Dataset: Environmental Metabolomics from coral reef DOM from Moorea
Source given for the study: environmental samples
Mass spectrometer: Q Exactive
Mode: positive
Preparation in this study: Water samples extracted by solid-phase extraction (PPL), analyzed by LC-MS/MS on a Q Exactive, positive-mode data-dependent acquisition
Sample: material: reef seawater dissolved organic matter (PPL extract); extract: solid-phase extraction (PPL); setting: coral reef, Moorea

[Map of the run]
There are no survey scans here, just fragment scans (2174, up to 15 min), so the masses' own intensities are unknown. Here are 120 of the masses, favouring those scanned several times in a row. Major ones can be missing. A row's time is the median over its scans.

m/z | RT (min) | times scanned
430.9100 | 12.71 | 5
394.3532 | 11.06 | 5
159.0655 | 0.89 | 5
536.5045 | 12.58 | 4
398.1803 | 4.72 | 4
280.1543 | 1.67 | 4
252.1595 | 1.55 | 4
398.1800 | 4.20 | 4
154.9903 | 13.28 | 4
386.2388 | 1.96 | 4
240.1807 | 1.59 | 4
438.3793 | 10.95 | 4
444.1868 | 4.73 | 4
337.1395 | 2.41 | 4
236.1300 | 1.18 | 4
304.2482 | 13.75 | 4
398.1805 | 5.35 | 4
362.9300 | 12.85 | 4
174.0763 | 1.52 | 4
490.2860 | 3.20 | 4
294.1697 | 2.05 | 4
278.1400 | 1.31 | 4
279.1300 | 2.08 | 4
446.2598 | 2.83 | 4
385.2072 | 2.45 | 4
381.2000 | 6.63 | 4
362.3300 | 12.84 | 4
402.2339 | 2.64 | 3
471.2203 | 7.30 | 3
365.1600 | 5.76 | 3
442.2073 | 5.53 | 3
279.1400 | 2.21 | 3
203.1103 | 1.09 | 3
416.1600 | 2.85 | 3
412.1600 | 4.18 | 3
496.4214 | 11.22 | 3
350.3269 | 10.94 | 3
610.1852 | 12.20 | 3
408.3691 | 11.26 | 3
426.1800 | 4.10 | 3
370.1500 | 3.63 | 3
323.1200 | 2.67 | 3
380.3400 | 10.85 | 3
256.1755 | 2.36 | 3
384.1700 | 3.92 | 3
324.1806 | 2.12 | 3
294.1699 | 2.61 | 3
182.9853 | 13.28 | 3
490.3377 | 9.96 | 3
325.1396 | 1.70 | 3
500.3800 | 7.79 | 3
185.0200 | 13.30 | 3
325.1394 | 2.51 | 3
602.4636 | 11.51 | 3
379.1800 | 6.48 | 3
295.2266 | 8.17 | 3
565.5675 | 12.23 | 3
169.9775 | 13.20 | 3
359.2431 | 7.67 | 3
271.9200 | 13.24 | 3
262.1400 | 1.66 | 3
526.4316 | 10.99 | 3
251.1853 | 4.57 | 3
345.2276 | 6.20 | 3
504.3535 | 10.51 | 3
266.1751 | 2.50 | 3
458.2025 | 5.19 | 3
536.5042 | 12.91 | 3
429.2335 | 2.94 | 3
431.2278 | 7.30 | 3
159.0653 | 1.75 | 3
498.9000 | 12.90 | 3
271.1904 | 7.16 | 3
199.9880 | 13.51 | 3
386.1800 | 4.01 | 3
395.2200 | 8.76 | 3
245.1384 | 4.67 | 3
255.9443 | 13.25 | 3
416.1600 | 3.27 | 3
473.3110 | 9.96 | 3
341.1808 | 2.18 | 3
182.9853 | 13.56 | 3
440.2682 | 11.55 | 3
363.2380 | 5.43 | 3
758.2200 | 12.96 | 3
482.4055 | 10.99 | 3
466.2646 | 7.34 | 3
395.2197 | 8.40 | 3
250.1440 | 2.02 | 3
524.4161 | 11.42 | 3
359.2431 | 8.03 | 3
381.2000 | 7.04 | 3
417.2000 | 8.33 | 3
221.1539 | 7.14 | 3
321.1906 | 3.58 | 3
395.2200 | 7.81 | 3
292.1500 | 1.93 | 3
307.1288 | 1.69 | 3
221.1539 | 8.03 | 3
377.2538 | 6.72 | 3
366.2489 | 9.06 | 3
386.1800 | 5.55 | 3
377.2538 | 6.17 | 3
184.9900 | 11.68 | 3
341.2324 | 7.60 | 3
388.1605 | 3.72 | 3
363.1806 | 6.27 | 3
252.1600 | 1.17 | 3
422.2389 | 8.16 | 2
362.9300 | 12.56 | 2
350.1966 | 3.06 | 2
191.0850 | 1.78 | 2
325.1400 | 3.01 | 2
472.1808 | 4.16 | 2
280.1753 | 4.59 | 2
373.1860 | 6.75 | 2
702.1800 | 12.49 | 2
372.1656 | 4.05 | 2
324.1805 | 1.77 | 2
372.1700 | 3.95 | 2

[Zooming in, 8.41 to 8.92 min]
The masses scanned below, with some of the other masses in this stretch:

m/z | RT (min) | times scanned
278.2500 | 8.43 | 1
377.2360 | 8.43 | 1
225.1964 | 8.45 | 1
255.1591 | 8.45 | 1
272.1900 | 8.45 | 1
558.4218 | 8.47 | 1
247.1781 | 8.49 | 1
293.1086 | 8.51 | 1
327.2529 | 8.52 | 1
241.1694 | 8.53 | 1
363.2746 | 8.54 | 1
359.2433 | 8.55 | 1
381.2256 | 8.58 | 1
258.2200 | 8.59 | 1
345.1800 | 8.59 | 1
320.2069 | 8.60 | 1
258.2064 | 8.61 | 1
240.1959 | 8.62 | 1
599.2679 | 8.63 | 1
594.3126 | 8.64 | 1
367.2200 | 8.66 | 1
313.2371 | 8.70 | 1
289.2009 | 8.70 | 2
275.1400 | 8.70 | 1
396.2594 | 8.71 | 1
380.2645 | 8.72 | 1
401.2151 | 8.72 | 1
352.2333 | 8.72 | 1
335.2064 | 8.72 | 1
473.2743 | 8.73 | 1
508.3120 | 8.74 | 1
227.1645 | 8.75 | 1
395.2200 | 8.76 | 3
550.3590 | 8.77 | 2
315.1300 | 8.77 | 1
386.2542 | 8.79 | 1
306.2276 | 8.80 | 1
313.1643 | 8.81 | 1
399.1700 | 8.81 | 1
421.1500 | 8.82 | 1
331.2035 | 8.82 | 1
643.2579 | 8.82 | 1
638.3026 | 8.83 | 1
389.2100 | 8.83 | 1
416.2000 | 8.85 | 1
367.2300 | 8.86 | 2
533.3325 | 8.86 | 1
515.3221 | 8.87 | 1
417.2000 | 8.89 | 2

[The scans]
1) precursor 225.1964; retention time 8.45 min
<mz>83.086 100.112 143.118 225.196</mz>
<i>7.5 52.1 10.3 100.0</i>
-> Best structure, with high confidence: Dicyclohexylurea, O=C(NC1CCCCC1)NC1CCCCC1 (C13H24N2O, [M+H]+). Estimated probability 0.98. Likely class: Organic carbonic acids and derivatives.
Candidates for C13H24N2O [M+H]+, with the chance of each: Dicyclohexylurea, O=C(NC1CCCCC1)NC1CCCCC1, p=98% | not listed, p=2%
Annotated peaks: m/z 225.196 C13H25N2O+ precursor | m/z 143.118 C7H15N2O+ from *NC(=O)NC1CCCCC1 | m/z 100.112 C6H14N+ from *NC1CCCCC1 | m/z 83.086 C6H11+ from *C1CCCCC1

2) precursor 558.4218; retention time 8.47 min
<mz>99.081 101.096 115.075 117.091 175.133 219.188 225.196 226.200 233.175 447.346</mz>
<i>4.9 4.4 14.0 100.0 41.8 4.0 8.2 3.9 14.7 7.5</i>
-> [M+NH4]+ of C27H56O10; best candidate, uncertain: PPG (9), CC(O)COC(C)COC(C)COC(C)COC(C)COC(C)COC(C)COC(C)COC(C)CO. Estimated probability 0.67. Likely class: Organooxygen compounds.
Candidates for C27H56O10 [M+NH4]+, with the chance of each: PPG (9), CC(O)COC(C)COC(C)COC(C)COC(C)COC(C)COC(C)COC(C)COC(C)CO, p=67% | not listed, p=33%
Annotated peaks: m/z 233.175 C12H25O4+ | m/z 175.133 C9H19O3+ | m/z 117.091 C6H13O2+ | m/z 115.075 C6H11O2+ | m/z 101.096 C6H13O+ | m/z 99.081 C6H11O+

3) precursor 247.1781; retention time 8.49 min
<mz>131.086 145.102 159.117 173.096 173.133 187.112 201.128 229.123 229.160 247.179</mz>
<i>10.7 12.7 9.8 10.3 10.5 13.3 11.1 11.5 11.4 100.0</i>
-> Elutes with scan 1, and together they fit one molecule, C13H24N2O, as [M+H]+ there and [M+Na]+ here. So this ion is probably C13H24N2NaO+.

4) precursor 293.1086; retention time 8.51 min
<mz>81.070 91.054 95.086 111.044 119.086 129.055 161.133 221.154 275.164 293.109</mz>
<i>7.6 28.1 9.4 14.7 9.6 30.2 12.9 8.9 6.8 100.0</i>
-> Low-mass fragments fit 91.054 C7H7+, 81.070 C6H9+. Possible markers: 91.054 (benzyl or tropylium). No formula scored well. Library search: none.

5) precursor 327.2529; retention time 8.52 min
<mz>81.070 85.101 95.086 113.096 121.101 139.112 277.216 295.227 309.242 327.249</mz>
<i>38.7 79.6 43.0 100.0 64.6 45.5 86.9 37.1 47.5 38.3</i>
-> Ion C19H35O4+, likely [M+H]+ of C19H34O4; structure open. Estimated probability 0.95. Likely class: Fatty Acyls.
Annotated peaks: m/z 295.227 C18H31O3+ loss of CH4O | m/z 277.216 C18H29O2+ | m/z 139.112 C9H15O+ | m/z 121.101 C9H13+ | m/z 113.096 C7H13O+ | m/z 95.086 C7H11+ | m/z 85.101 C6H13+ | m/z 81.070 C6H9+

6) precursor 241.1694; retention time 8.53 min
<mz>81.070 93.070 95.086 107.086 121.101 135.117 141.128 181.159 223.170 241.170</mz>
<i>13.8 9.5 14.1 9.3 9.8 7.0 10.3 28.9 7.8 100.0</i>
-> Low-mass fragments fit 135.117 C10H15+, 121.101 C9H13+, 107.086 C8H11+, 95.086 C7H11+, 93.070 C7H9+, 81.070 C6H9+. No formula scored well. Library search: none.

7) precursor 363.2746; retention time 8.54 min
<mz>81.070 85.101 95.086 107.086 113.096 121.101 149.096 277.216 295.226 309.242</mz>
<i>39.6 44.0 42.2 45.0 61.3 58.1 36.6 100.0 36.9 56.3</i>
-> [M+H]+ of C19H38O6; a weak lead is methyl 9,10,12,13-tetrahydroxyoctadecanoate, CCCCCC(O)C(O)CC(O)C(O)CCCCCCCC(=O)OC or something close to it. Estimated probability 0.50.
Candidates for C19H38O6 [M+H]+, with the chance of each: methyl 9,10,12,13-tetrahydroxyoctadecanoate, CCCCCC(O)C(O)CC(O)C(O)CCCCCCCC(=O)OC, p=22% | not listed, p=78%
Annotated peaks: m/z 309.242 C19H33O3+ loss of 3 H2O | m/z 277.216 C18H29O2+ | m/z 149.096 C10H13O+ | m/z 121.101 C9H13+ | m/z 113.096 C7H13O+ | m/z 107.086 C8H11+ | m/z 95.086 C7H11+ | m/z 85.101 C6H13+ | m/z 81.070 C6H9+

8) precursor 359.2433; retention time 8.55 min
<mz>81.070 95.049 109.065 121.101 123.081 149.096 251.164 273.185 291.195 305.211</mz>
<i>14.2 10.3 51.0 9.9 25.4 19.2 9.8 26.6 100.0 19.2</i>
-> Ion C19H35O6+, likely [M+H]+ of C19H34O6; structure open. Estimated probability 0.96. Likely class: Fatty Acyls.
Annotated peaks: m/z 305.211 C19H29O3+ loss of 3 H2O | m/z 291.195 C18H27O3+ | m/z 273.185 C18H25O2+ | m/z 149.096 C10H13O+ | m/z 123.081 C8H11O+ | m/z 121.101 C9H13+ | m/z 109.065 C7H9O+ | m/z 95.049 C6H7O+ | m/z 81.070 C6H9+

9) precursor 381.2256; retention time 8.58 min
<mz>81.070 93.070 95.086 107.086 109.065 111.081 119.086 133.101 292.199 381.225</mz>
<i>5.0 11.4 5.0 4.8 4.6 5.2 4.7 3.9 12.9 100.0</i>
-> Elutes with scan 8, and together they fit one molecule, C19H34O6, as [M+H]+ there and [M+Na]+ here. So this ion is probably C19H34NaO6+.
Annotated peaks: m/z 381.225 C19H34NaO6+ precursor | m/z 133.101 C10H13+ | m/z 119.086 C9H11+ | m/z 111.081 C7H11O+ | m/z 109.065 C7H9O+ | m/z 107.086 C8H11+ | m/z 95.086 C7H11+ | m/z 93.070 C7H9+ | m/z 81.070 C6H9+

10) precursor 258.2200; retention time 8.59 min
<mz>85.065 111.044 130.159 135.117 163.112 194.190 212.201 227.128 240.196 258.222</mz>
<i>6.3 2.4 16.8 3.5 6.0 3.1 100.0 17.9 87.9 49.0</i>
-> Low-mass fragments fit 130.159 C8H20N+. No formula scored well. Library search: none.

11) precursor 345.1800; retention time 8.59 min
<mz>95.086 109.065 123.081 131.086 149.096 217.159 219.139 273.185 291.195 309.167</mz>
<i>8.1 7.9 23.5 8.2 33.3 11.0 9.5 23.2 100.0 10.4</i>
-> Low-mass fragments fit 149.096 C10H13O+, 131.086 C10H11+, 123.081 C8H11O+, 109.065 C7H9O+, 95.086 C7H11+. No formula scored well. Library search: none.

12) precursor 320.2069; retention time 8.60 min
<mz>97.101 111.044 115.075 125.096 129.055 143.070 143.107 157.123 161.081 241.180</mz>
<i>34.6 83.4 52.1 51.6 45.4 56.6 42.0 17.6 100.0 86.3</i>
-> Ion C15H30NO6+, likely [M+NH4]+ of C15H26O6; structure open. Estimated probability 0.97.
Annotated peaks: m/z 241.180 C14H25O3+ loss of CH5NO3 | m/z 161.081 C7H13O4+ | m/z 157.123 C9H17O2+ | m/z 143.107 C8H15O2+ | m/z 143.070 C7H11O3+ | m/z 129.055 C6H9O3+ | m/z 125.096 C8H13O+ | m/z 115.075 C6H11O2+ | m/z 111.044 C6H7O2+ | m/z 97.101 C7H13+

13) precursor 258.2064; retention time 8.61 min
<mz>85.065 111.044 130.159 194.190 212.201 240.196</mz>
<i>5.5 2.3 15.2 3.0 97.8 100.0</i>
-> Ion C14H28NO3+, likely [M+H]+ of C14H27NO3; structure open. Estimated probability 1.00. Likely class: Fatty Acyls.
Annotated peaks: m/z 240.196 C14H26NO2+ loss of H2O | m/z 212.201 C13H26NO+ loss of CH2O2 | m/z 130.159 C8H20N+ | m/z 85.065 C5H9O+

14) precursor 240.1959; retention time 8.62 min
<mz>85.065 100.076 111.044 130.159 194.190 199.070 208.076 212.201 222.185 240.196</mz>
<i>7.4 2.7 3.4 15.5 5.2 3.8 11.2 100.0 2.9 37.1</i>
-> Comes out with scan 13, and the two masses fit one molecule, C14H27NO3, as [M+H]+ there and [M+H-H2O]+ here. So this ion is probably C14H26NO2+.
Annotated peaks: m/z 240.196 C14H26NO2+ precursor | m/z 212.201 C13H26NO+ loss of CO | m/z 194.190 C13H24N+ loss of CH2O2 | m/z 130.159 C8H20N+ | m/z 85.065 C5H9O+

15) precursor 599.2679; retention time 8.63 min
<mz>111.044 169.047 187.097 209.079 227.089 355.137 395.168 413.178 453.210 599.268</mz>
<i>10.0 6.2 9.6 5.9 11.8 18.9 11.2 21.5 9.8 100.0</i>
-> Ion C27H44NaO13+, likely [M+Na]+ of C27H44O13; structure open. Estimated probability 0.99. Likely class: Carboxylic acids and derivatives.
Annotated peaks: m/z 599.268 C27H44NaO13+ precursor | m/z 453.210 C21H34NaO9+ | m/z 413.178 C18H30NaO9+ | m/z 395.168 C18H28NaO8+ | m/z 355.137 C15H24NaO8+ | m/z 227.089 C9H16NaO5+ | m/z 209.079 C9H14NaO4+ | m/z 187.097 C9H15O4+ | m/z 169.047 C6H10NaO4+ | m/z 111.044 C6H7O2+

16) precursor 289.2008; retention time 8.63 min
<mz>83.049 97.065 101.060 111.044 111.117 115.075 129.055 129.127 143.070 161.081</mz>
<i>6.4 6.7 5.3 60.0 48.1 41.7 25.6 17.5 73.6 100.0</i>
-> Ion C15H29O5+, likely [M+H]+ of C15H28O5; structure open. Estimated probability 0.99.
Candidates for C15H28O5 [M+H]+, with the chance of each: O=C(O)CCCCCC(=O)OCCCCCCCCO (in silico), p=9% | COC(=O)CCCCC(=O)OCCCCCCCCO (in silico), p=6% | not listed, p=85%
Annotated peaks: m/z 161.081 C7H13O4+ | m/z 143.070 C7H11O3+ | m/z 129.127 C8H17O+ | m/z 129.055 C6H9O3+ | m/z 115.075 C6H11O2+ | m/z 111.117 C8H15+ | m/z 111.044 C6H7O2+ | m/z 101.060 C5H9O2+ | m/z 97.065 C6H9O+ | m/z 83.049 C5H7O+

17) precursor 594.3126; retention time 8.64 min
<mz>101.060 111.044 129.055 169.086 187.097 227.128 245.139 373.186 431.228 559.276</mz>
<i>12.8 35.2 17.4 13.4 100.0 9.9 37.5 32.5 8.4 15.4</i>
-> Appears at about the same time as scan 15, and the two masses fit one molecule, C27H44O13, as [M+Na]+ there and [M+NH4]+ here. The ion is then C27H48NO13+.
Annotated peaks: m/z 559.276 C27H43O12+ loss of H2O + NH3 | m/z 431.228 C21H35O9+ | m/z 373.186 C18H29O8+ | m/z 245.139 C12H21O5+ | m/z 227.128 C12H19O4+ | m/z 187.097 C9H15O4+ | m/z 169.086 C9H13O3+ | m/z 129.055 C6H9O3+ | m/z 111.044 C6H7O2+ | m/z 101.060 C5H9O2+

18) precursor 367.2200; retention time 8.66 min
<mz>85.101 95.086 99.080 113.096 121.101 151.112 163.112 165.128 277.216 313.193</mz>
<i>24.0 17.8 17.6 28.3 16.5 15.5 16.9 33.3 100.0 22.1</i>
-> Low-mass fragments fit 165.128 C11H17O+, 163.112 C11H15O+, 151.112 C10H15O+, 121.101 C9H13+, 113.096 C7H13O+, 99.080 C6H11O+, 95.086 C7H11+, 85.101 C6H13+. No formula scored well. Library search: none.

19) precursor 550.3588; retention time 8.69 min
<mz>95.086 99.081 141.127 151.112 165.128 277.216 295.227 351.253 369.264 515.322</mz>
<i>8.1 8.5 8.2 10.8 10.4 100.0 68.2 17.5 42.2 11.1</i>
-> Ion C27H52NO10+, likely [M+NH4]+ of C27H48O10; structure open. Estimated probability 0.97.
Annotated peaks: m/z 515.322 C27H47O9+ loss of H2O + NH3 | m/z 369.264 C21H37O5+ | m/z 295.227 C18H31O3+ | m/z 277.216 C18H29O2+ | m/z 165.128 C11H17O+ | m/z 151.112 C10H15O+ | m/z 141.127 C9H17O+ | m/z 99.081 C6H11O+ | m/z 95.086 C7H11+

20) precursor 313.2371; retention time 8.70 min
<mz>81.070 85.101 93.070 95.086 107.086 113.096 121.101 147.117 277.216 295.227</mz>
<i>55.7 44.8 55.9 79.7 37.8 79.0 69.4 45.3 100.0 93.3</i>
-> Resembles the [M+H-H2O]+ spectrum of FA 18:2;O3 (m/z 311.2217); the precursor differs by +H2. (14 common, 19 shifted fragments) That gives C18H33O4+. The link is tentative.
Annotated peaks: m/z 295.227 C18H31O3+ loss of H2O | m/z 277.216 C18H29O2+ loss of 2 H2O | m/z 147.117 C11H15+ | m/z 121.101 C9H13+ | m/z 113.096 C7H13O+ | m/z 107.086 C8H11+ | m/z 95.086 C7H11+ | m/z 93.070 C7H9+ | m/z 85.101 C6H13+ | m/z 81.070 C6H9+

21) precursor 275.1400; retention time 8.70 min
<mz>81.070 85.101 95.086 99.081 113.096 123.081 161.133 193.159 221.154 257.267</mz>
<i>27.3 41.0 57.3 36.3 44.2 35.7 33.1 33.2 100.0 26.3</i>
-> Low-mass fragments fit 161.133 C12H17+, 123.081 C8H11O+, 113.096 C7H13O+, 99.081 C6H11O+, 95.086 C7H11+, 85.101 C6H13+, 81.070 C6H9+. No formula scored well. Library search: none.

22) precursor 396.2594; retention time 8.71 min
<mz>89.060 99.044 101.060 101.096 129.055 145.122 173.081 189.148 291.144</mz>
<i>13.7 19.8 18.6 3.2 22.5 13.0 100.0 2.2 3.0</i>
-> Ion C18H38NO8+, likely [M+NH4]+ of C18H34O8; structure open. Estimated probability 1.00.
Candidates for C18H34O8 [M+NH4]+, with the chance of each: CCCCOCCOCCOCCOCCOC(=O)CCCC(=O)OC (in silico), p=19% | not listed, p=81%
Annotated peaks: m/z 173.081 C8H13O4+ | m/z 145.122 C8H17O2+ | m/z 129.055 C6H9O3+ | m/z 101.060 C5H9O2+ | m/z 99.044 C5H7O2+ | m/z 89.060 C4H9O2+

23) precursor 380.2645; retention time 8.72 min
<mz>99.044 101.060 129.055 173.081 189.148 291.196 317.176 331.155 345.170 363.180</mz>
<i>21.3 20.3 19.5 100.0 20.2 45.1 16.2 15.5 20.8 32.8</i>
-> Best ion formula, uncertain: C18H38NO7+. Estimated probability 0.70.
Candidates for C18H34O7 [M+NH4]+, with the chance of each: 6-[2-[2-(2-hexoxyethoxy)ethoxy]ethoxy]-6-oxohexanoic acid, CCCCCCOCCOCCOCCOC(=O)CCCCC(=O)O, p=44% | 6-[1-(1,1-dibutoxyethoxy)ethoxy]-6-oxohexanoic acid, CCCCOC(C)(OCCCC)OC(C)OC(=O)CCCCC(=O)O, p=3% | not listed, p=53%
Annotated peaks: m/z 291.196 C18H27O3+ | m/z 189.148 C10H21O3+ | m/z 173.081 C8H13O4+ | m/z 129.055 C6H9O3+ | m/z 101.060 C5H9O2+ | m/z 99.044 C5H7O2+

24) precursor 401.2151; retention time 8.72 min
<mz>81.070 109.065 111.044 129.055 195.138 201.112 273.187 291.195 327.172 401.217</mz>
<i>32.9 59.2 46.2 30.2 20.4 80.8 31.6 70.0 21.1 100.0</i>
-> Comes out with scan 22, and the two masses fit one molecule, C18H34O8, as [M+NH4]+ there and [M+Na]+ here. Going by this scan only: The ion at 201.112 would be the monomer if this is a proton-bound dimer. Low-mass fragments fit 129.055 C6H9O3+, 111.044 C6H7O2+, 109.065 C7H9O+, 81.070 C6H9+. No formula scored well. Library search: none.

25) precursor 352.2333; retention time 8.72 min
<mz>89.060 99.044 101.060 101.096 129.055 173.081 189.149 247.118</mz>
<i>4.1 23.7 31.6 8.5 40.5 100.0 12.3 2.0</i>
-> Ion C16H34NO7+, likely [M+NH4]+ of C16H30O7; structure open. Estimated probability 0.98.
Candidates for C16H30O7 [M+NH4]+, with the chance of each: CCCCOCCOCCOCCOC(=O)CCCC(=O)OC (in silico), p=18% | not listed, p=82%
Annotated peaks: m/z 189.149 C10H21O3+ | m/z 173.081 C8H13O4+ | m/z 129.055 C6H9O3+ | m/z 101.096 C6H13O+ | m/z 101.060 C5H9O2+ | m/z 99.044 C5H7O2+ | m/z 89.060 C4H9O2+

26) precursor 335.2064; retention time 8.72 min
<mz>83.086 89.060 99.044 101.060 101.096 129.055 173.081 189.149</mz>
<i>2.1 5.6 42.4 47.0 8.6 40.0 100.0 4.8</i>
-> Elutes with scan 25, and the two masses fit one molecule, C16H30O7, as [M+NH4]+ there and [M+H]+ here. So this ion is probably C16H31O7+.
Candidates for C16H30O7 [M+H]+, with the chance of each: CCCCOCCOCCOCCOC(=O)CCCC(=O)OC (in silico), p=15% | not listed, p=85%
Annotated peaks: m/z 189.149 C10H21O3+ | m/z 173.081 C8H13O4+ | m/z 129.055 C6H9O3+ | m/z 101.096 C6H13O+ | m/z 101.060 C5H9O2+ | m/z 99.044 C5H7O2+ | m/z 89.060 C4H9O2+

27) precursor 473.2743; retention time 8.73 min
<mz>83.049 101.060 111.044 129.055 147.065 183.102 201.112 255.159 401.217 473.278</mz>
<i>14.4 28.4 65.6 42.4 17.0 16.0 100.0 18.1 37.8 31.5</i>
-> Best ion formula, uncertain: C24H41O9+. Another ion of the same compound would help confirm this. Estimated probability 0.75.
Annotated peaks: m/z 473.278 C24H41O9+ precursor | m/z 401.217 C20H33O8+ loss of C4H8O | m/z 255.159 C14H23O4+ | m/z 201.112 C10H17O4+ | m/z 183.102 C10H15O3+ | m/z 147.065 C6H11O4+ | m/z 129.055 C6H9O3+ | m/z 111.044 C6H7O2+ | m/z 101.060 C5H9O2+ | m/z 83.049 C5H7O+

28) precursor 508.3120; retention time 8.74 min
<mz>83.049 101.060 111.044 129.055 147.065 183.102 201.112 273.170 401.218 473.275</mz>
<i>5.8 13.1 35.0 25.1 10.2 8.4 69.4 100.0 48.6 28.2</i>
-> Ion C24H46NO10+, likely [M+NH4]+ of C24H42O10; structure open. Estimated probability 0.99.
Candidates for C24H42O10 [M+NH4]+, with the chance of each: O=C(CCCCC(=O)OCCCCOC(=O)CCCCC(=O)OCCCCO)OCCCCO, p=40% | not listed, p=60%
Annotated peaks: m/z 473.275 C24H41O9+ loss of H2O + NH3 | m/z 273.170 C14H25O5+ | m/z 201.112 C10H17O4+ | m/z 183.102 C10H15O3+ | m/z 147.065 C6H11O4+ | m/z 129.055 C6H9O3+ | m/z 111.044 C6H7O2+ | m/z 101.060 C5H9O2+ | m/z 83.049 C5H7O+

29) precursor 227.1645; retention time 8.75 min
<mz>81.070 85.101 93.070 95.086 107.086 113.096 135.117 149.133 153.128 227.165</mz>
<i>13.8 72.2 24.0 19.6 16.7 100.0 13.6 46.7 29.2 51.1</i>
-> Ion formula C13H23O3+; adduct and structure open. Estimated probability 1.00.
Annotated peaks: m/z 227.165 C13H23O3+ precursor | m/z 153.128 C10H17O+ loss of C3H6O2 | m/z 149.133 C11H17+ loss of C2H6O3 | m/z 135.117 C10H15+ loss of C3H8O3 | m/z 113.096 C7H13O+ | m/z 107.086 C8H11+ | m/z 95.086 C7H11+ | m/z 93.070 C7H9+ | m/z 85.101 C6H13+ | m/z 81.070 C6H9+

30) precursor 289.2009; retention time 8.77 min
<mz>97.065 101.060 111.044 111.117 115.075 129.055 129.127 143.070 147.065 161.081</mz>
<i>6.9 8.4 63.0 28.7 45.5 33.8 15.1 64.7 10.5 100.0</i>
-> Ion C15H29O5+, likely [M+H]+ of C15H28O5; structure open. Estimated probability 0.99.
Candidates for C15H28O5 [M+H]+, with the chance of each: O=C(O)CCCCCC(=O)OCCCCCCCCO (in silico), p=9% | COC(=O)CCCCC(=O)OCCCCCCCCO (in silico), p=6% | not listed, p=85%
Annotated peaks: m/z 161.081 C7H13O4+ | m/z 147.065 C6H11O4+ | m/z 143.070 C7H11O3+ | m/z 129.127 C8H17O+ | m/z 129.055 C6H9O3+ | m/z 115.075 C6H11O2+ | m/z 111.117 C8H15+ | m/z 111.044 C6H7O2+ | m/z 101.060 C5H9O2+ | m/z 97.065 C6H9O+

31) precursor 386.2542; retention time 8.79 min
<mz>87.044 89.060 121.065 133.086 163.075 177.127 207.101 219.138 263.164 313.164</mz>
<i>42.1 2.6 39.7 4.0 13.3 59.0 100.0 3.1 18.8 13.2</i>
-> [M+NH4]+ of C20H32O6, probably Cc1cc(CCC(=O)OCCOCCOCCO)cc(C(C)(C)C)c1O. Estimated probability 0.80. Likely class: Benzene and substituted derivatives.
Candidates for C20H32O6 [M+NH4]+, with the chance of each: Cc1cc(CCC(=O)OCCOCCOCCO)cc(C(C)(C)C)c1O, p=80% | not listed, p=20%
Annotated peaks: m/z 313.164 C16H25O6+ from *c1cc(CCC(=O)OCCOCCOCCO)cc(C)c1O | m/z 207.101 C12H15O3+ | m/z 177.127 C12H17O+ from *Cc1cc(C)c(O)c(C(C)(C)C)c1 | m/z 163.075 C10H11O2+ | m/z 133.086 C6H13O3+ from *CCOCCOCCO | m/z 121.065 C8H9O+ | m/z 87.044 C4H7O2+

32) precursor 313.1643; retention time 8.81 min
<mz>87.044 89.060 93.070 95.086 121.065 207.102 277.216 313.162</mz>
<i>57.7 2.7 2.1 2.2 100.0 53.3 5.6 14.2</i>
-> Ion C16H25O6+, likely [M+H]+ of C16H24O6; structure open. Estimated probability 0.85.
Candidates for C16H24O6 [M+H]+, with the chance of each: COc1ccc(CCC(=O)OCCOCCOCCO)cc1 (in silico), p=16% | not listed, p=84%
Annotated peaks: m/z 313.162 C16H25O6+ precursor | m/z 207.102 C12H15O3+ | m/z 121.065 C8H9O+ | m/z 87.044 C4H7O2+

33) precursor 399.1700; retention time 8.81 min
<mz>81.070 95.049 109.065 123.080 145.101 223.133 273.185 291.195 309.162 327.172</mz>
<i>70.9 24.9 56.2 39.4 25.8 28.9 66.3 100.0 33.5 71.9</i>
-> Low-mass fragments fit 145.101 C11H13+, 123.080 C8H11O+, 109.065 C7H9O+, 95.049 C6H7O+, 81.070 C6H9+. No formula scored well. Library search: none.

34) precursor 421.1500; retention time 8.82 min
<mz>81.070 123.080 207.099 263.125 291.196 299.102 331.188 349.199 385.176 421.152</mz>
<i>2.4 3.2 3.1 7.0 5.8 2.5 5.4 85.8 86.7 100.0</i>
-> Best ion formula, uncertain: C18H32Cl2NaO5+. Estimated probability 0.65.
Annotated peaks: m/z 421.152 C18H32Cl2NaO5+ precursor | m/z 385.176 C18H31ClNaO5+ loss of HCl

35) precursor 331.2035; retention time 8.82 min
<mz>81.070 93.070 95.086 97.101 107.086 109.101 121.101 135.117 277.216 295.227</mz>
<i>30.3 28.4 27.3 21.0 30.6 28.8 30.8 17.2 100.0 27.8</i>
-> Precursor loses HCl to 295.227. Low-mass fragments fit 135.117 C10H15+, 121.101 C9H13+, 109.101 C8H13+, 107.086 C8H11+, 97.101 C7H13+, 95.086 C7H11+, 93.070 C7H9+, 81.070 C6H9+. Candidate ion formulas, none certain: C19H32KO2+, score 0.10. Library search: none.

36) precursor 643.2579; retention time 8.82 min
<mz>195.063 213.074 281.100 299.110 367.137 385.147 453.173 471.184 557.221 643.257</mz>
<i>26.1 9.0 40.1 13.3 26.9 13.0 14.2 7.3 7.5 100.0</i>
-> [M+Na]+ of C28H44O15, probably CC(O)CC(=O)OC(C)CC(=O)OC(C)CC(=O)OC(C)CC(=O)OC(C)CC(=O)OC(C)CC(=O)OC(C)CC(=O)O. Estimated probability 0.79. Likely class: Carboxylic acids and derivatives.
Candidates for C28H44O15 [M+Na]+, with the chance of each: CC(O)CC(=O)OC(C)CC(=O)OC(C)CC(=O)OC(C)CC(=O)OC(C)CC(=O)OC(C)CC(=O)OC(C)CC(=O)O, p=79% | not listed, p=21%
Annotated peaks: m/z 643.257 C28H44NaO15+ precursor | m/z 557.221 C24H38NaO13+ loss of C4H6O2 | m/z 471.184 C20H32NaO11+ | m/z 453.173 C20H30NaO10+ | m/z 385.147 C16H26NaO9+ | m/z 367.137 C16H24NaO8+ | m/z 299.110 C12H20NaO7+ | m/z 281.100 C12H18NaO6+ | m/z 213.074 C8H14NaO5+ | m/z 195.063 C8H12NaO4+

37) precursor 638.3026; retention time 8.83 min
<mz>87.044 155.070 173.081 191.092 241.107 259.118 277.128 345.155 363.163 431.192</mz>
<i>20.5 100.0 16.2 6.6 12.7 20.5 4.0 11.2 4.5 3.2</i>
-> Appears at about the same time as scan 36, and the two masses fit one molecule, C28H44O15, as [M+Na]+ there and [M+NH4]+ here. [M+NH4]+ of C28H44O15, probably CC(O)CC(=O)OC(C)CC(=O)OC(C)CC(=O)OC(C)CC(=O)OC(C)CC(=O)OC(C)CC(=O)OC(C)CC(=O)O. Estimated probability 0.75. Likely class: Carboxylic acids and derivatives.
Candidates for C28H44O15 [M+NH4]+, with the chance of each: CC(O)CC(=O)OC(C)CC(=O)OC(C)CC(=O)OC(C)CC(=O)OC(C)CC(=O)OC(C)CC(=O)OC(C)CC(=O)O, p=75% | not listed, p=25%
Annotated peaks: m/z 345.155 C16H25O8+ | m/z 259.118 C12H19O6+ | m/z 241.107 C12H17O5+ | m/z 191.092 C8H15O5+ | m/z 173.081 C8H13O4+ | m/z 155.070 C8H11O3+ | m/z 87.044 C4H7O2+

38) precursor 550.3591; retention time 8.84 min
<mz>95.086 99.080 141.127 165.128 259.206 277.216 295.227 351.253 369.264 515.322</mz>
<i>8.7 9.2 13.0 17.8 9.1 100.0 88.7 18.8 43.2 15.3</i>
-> Ion C27H52NO10+, likely [M+NH4]+ of C27H48O10; structure open. Estimated probability 0.97.
Annotated peaks: m/z 515.322 C27H47O9+ loss of H2O + NH3 | m/z 369.264 C21H37O5+ | m/z 295.227 C18H31O3+ | m/z 277.216 C18H29O2+ | m/z 259.206 C18H27O+ | m/z 165.128 C11H17O+ | m/z 141.127 C9H17O+ | m/z 99.080 C6H11O+ | m/z 95.086 C7H11+

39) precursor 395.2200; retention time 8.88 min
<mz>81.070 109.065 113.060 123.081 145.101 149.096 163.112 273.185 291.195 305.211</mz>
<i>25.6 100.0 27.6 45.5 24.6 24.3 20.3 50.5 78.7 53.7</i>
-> Low-mass fragments fit 163.112 C11H15O+, 149.096 C10H13O+, 145.101 C11H13+, 123.081 C8H11O+, 113.060 C6H9O2+, 109.065 C7H9O+, 81.070 C6H9+. No formula scored well. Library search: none.

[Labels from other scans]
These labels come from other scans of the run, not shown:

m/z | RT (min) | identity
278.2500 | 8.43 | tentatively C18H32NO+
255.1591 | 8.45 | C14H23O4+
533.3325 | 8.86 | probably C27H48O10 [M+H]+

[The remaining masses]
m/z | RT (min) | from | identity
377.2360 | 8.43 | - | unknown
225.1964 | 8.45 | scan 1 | Dicyclohexylurea, C13H24N2O [M+H]+, usually a lab contaminant
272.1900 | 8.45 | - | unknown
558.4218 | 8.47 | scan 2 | tentatively PPG (9), C27H56O10 [M+NH4]+, usually a lab contaminant
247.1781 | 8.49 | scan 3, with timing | probably [M+Na]+ of the molecule that gives 225.1964 (Dicyclohexylurea), usually a lab contaminant
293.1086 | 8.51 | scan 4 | unknown
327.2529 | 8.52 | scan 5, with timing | probably [M+H-2H2O]+ of the molecule that gives 363.2746 (tentatively methyl 9,10,12,13-tetrahydroxyoctadecanoate or an isomer)
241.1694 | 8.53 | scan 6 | unknown
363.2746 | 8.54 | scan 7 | tentatively methyl 9,10,12,13-tetrahydroxyoctadecanoate or an isomer, C19H38O6 [M+H]+
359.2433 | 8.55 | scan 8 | probably C19H34O6 [M+H]+
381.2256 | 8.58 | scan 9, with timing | probably [M+Na]+ of the molecule that gives 359.2433 (C19H34O6)
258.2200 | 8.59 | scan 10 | unknown
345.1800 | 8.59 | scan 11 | unknown
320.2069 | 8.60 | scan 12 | probably C15H26O6 [M+NH4]+
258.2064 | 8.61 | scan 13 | probably C14H27NO3 [M+H]+
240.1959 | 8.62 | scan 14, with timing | probably [M+H-H2O]+ of the molecule that gives 258.2064 (C14H27NO3)
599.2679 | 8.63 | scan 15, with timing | probably [M+Na]+ of the molecule that gives 594.3126 (C27H44O13)
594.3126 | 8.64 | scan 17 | probably C27H44O13 [M+NH4]+
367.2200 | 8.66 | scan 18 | unknown
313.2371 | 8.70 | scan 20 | C18H33O4+
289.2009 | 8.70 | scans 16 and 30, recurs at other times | probably C15H28O5 [M+H]+ (perhaps background, or a peak's tail)
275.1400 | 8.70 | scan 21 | unknown
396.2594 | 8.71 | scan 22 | probably C18H34O8 [M+NH4]+
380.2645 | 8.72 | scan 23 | tentatively C18H38NO7+
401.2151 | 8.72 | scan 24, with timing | probably [M+Na]+ of the molecule that gives 396.2594 (C18H34O8)
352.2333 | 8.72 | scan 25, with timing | probably [M+NH4]+ of the molecule that gives 335.2064 (C16H30O7)
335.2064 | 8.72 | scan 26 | probably C16H30O7 [M+H]+
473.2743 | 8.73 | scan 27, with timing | probably [M+H-H2O]+ of the molecule that gives 508.3120 (C24H42O10)
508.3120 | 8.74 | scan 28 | probably C24H42O10 [M+NH4]+
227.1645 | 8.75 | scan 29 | C13H23O3+
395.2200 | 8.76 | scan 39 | unknown
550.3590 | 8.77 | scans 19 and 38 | probably C27H48O10 [M+NH4]+
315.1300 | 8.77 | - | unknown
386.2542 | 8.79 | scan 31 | likely Cc1cc(CCC(=O)OCCOCCOCCO)cc(C(C)(C)C)c1O, C20H32O6 [M+NH4]+, usually a lab contaminant
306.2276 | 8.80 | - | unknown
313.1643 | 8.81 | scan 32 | probably C16H24O6 [M+H]+
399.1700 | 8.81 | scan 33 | unknown
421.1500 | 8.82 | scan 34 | tentatively C18H32Cl2NaO5+
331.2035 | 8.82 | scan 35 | unknown
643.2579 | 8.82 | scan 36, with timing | probably [M+Na]+ of the molecule that gives 638.3026 (C28H44O15), usually a lab contaminant
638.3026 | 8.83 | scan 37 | likely CC(O)CC(=O)OC(C)CC(=O)OC(C)CC(=O)OC(C)CC(=O)OC(C)CC(=O)OC(C)CC(=O)OC(C)CC(=O)O, C28H44O15 [M+NH4]+, usually a lab contaminant
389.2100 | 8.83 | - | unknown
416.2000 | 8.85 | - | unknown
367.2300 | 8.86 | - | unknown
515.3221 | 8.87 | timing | probably [M+H-H2O]+ of the molecule that gives 533.3325 (C27H48O10)
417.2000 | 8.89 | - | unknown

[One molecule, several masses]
- At 8.45 min, 2 masses probably come from one molecule, Dicyclohexylurea (C13H24N2O), usually a lab contaminant: 225.1964 [M+H]+ and 247.1781 [M+Na]+.
- At 8.54 min, 2 masses probably come from one molecule, tentatively methyl 9,10,12,13-tetrahydroxyoctadecanoate or an isomer (C19H38O6): 363.2746 [M+H]+ and 327.2529 [M+H-2H2O]+.
- At 8.55 min, 2 masses probably come from one molecule, C19H34O6: 359.2433 [M+H]+ and 381.2256 [M+Na]+.
- At 8.61 min, 2 masses probably come from one molecule, C14H27NO3: 258.2064 [M+H]+ and 240.1959 [M+H-H2O]+.
- At 8.64 min, 2 masses probably come from one molecule, C27H44O13: 594.3126 [M+NH4]+ and 599.2679 [M+Na]+.
- At 8.71 min, 2 masses probably come from one molecule, C18H34O8: 396.2594 [M+NH4]+ and 401.2151 [M+Na]+.
- At 8.72 min, 2 masses probably come from one molecule, C16H30O7: 335.2064 [M+H]+ and 352.2333 [M+NH4]+.
- At 8.74 min, 2 masses probably come from one molecule, C24H42O10: 508.3120 [M+NH4]+ and 473.2743 [M+H-H2O]+.
- At 8.83 min, 2 masses probably come from one molecule, likely CC(O)CC(=O)OC(C)CC(=O)OC(C)CC(=O)OC(C)CC(=O)OC(C)CC(=O)OC(C)CC(=O)OC(C)CC(=O)O (C28H44O15), usually a lab contaminant: 638.3026 [M+NH4]+ and 643.2579 [M+Na]+.
- At 8.86 min, 2 masses probably come from one molecule, C27H48O10: 533.3325 [M+H]+ and 515.3221 [M+H-H2O]+.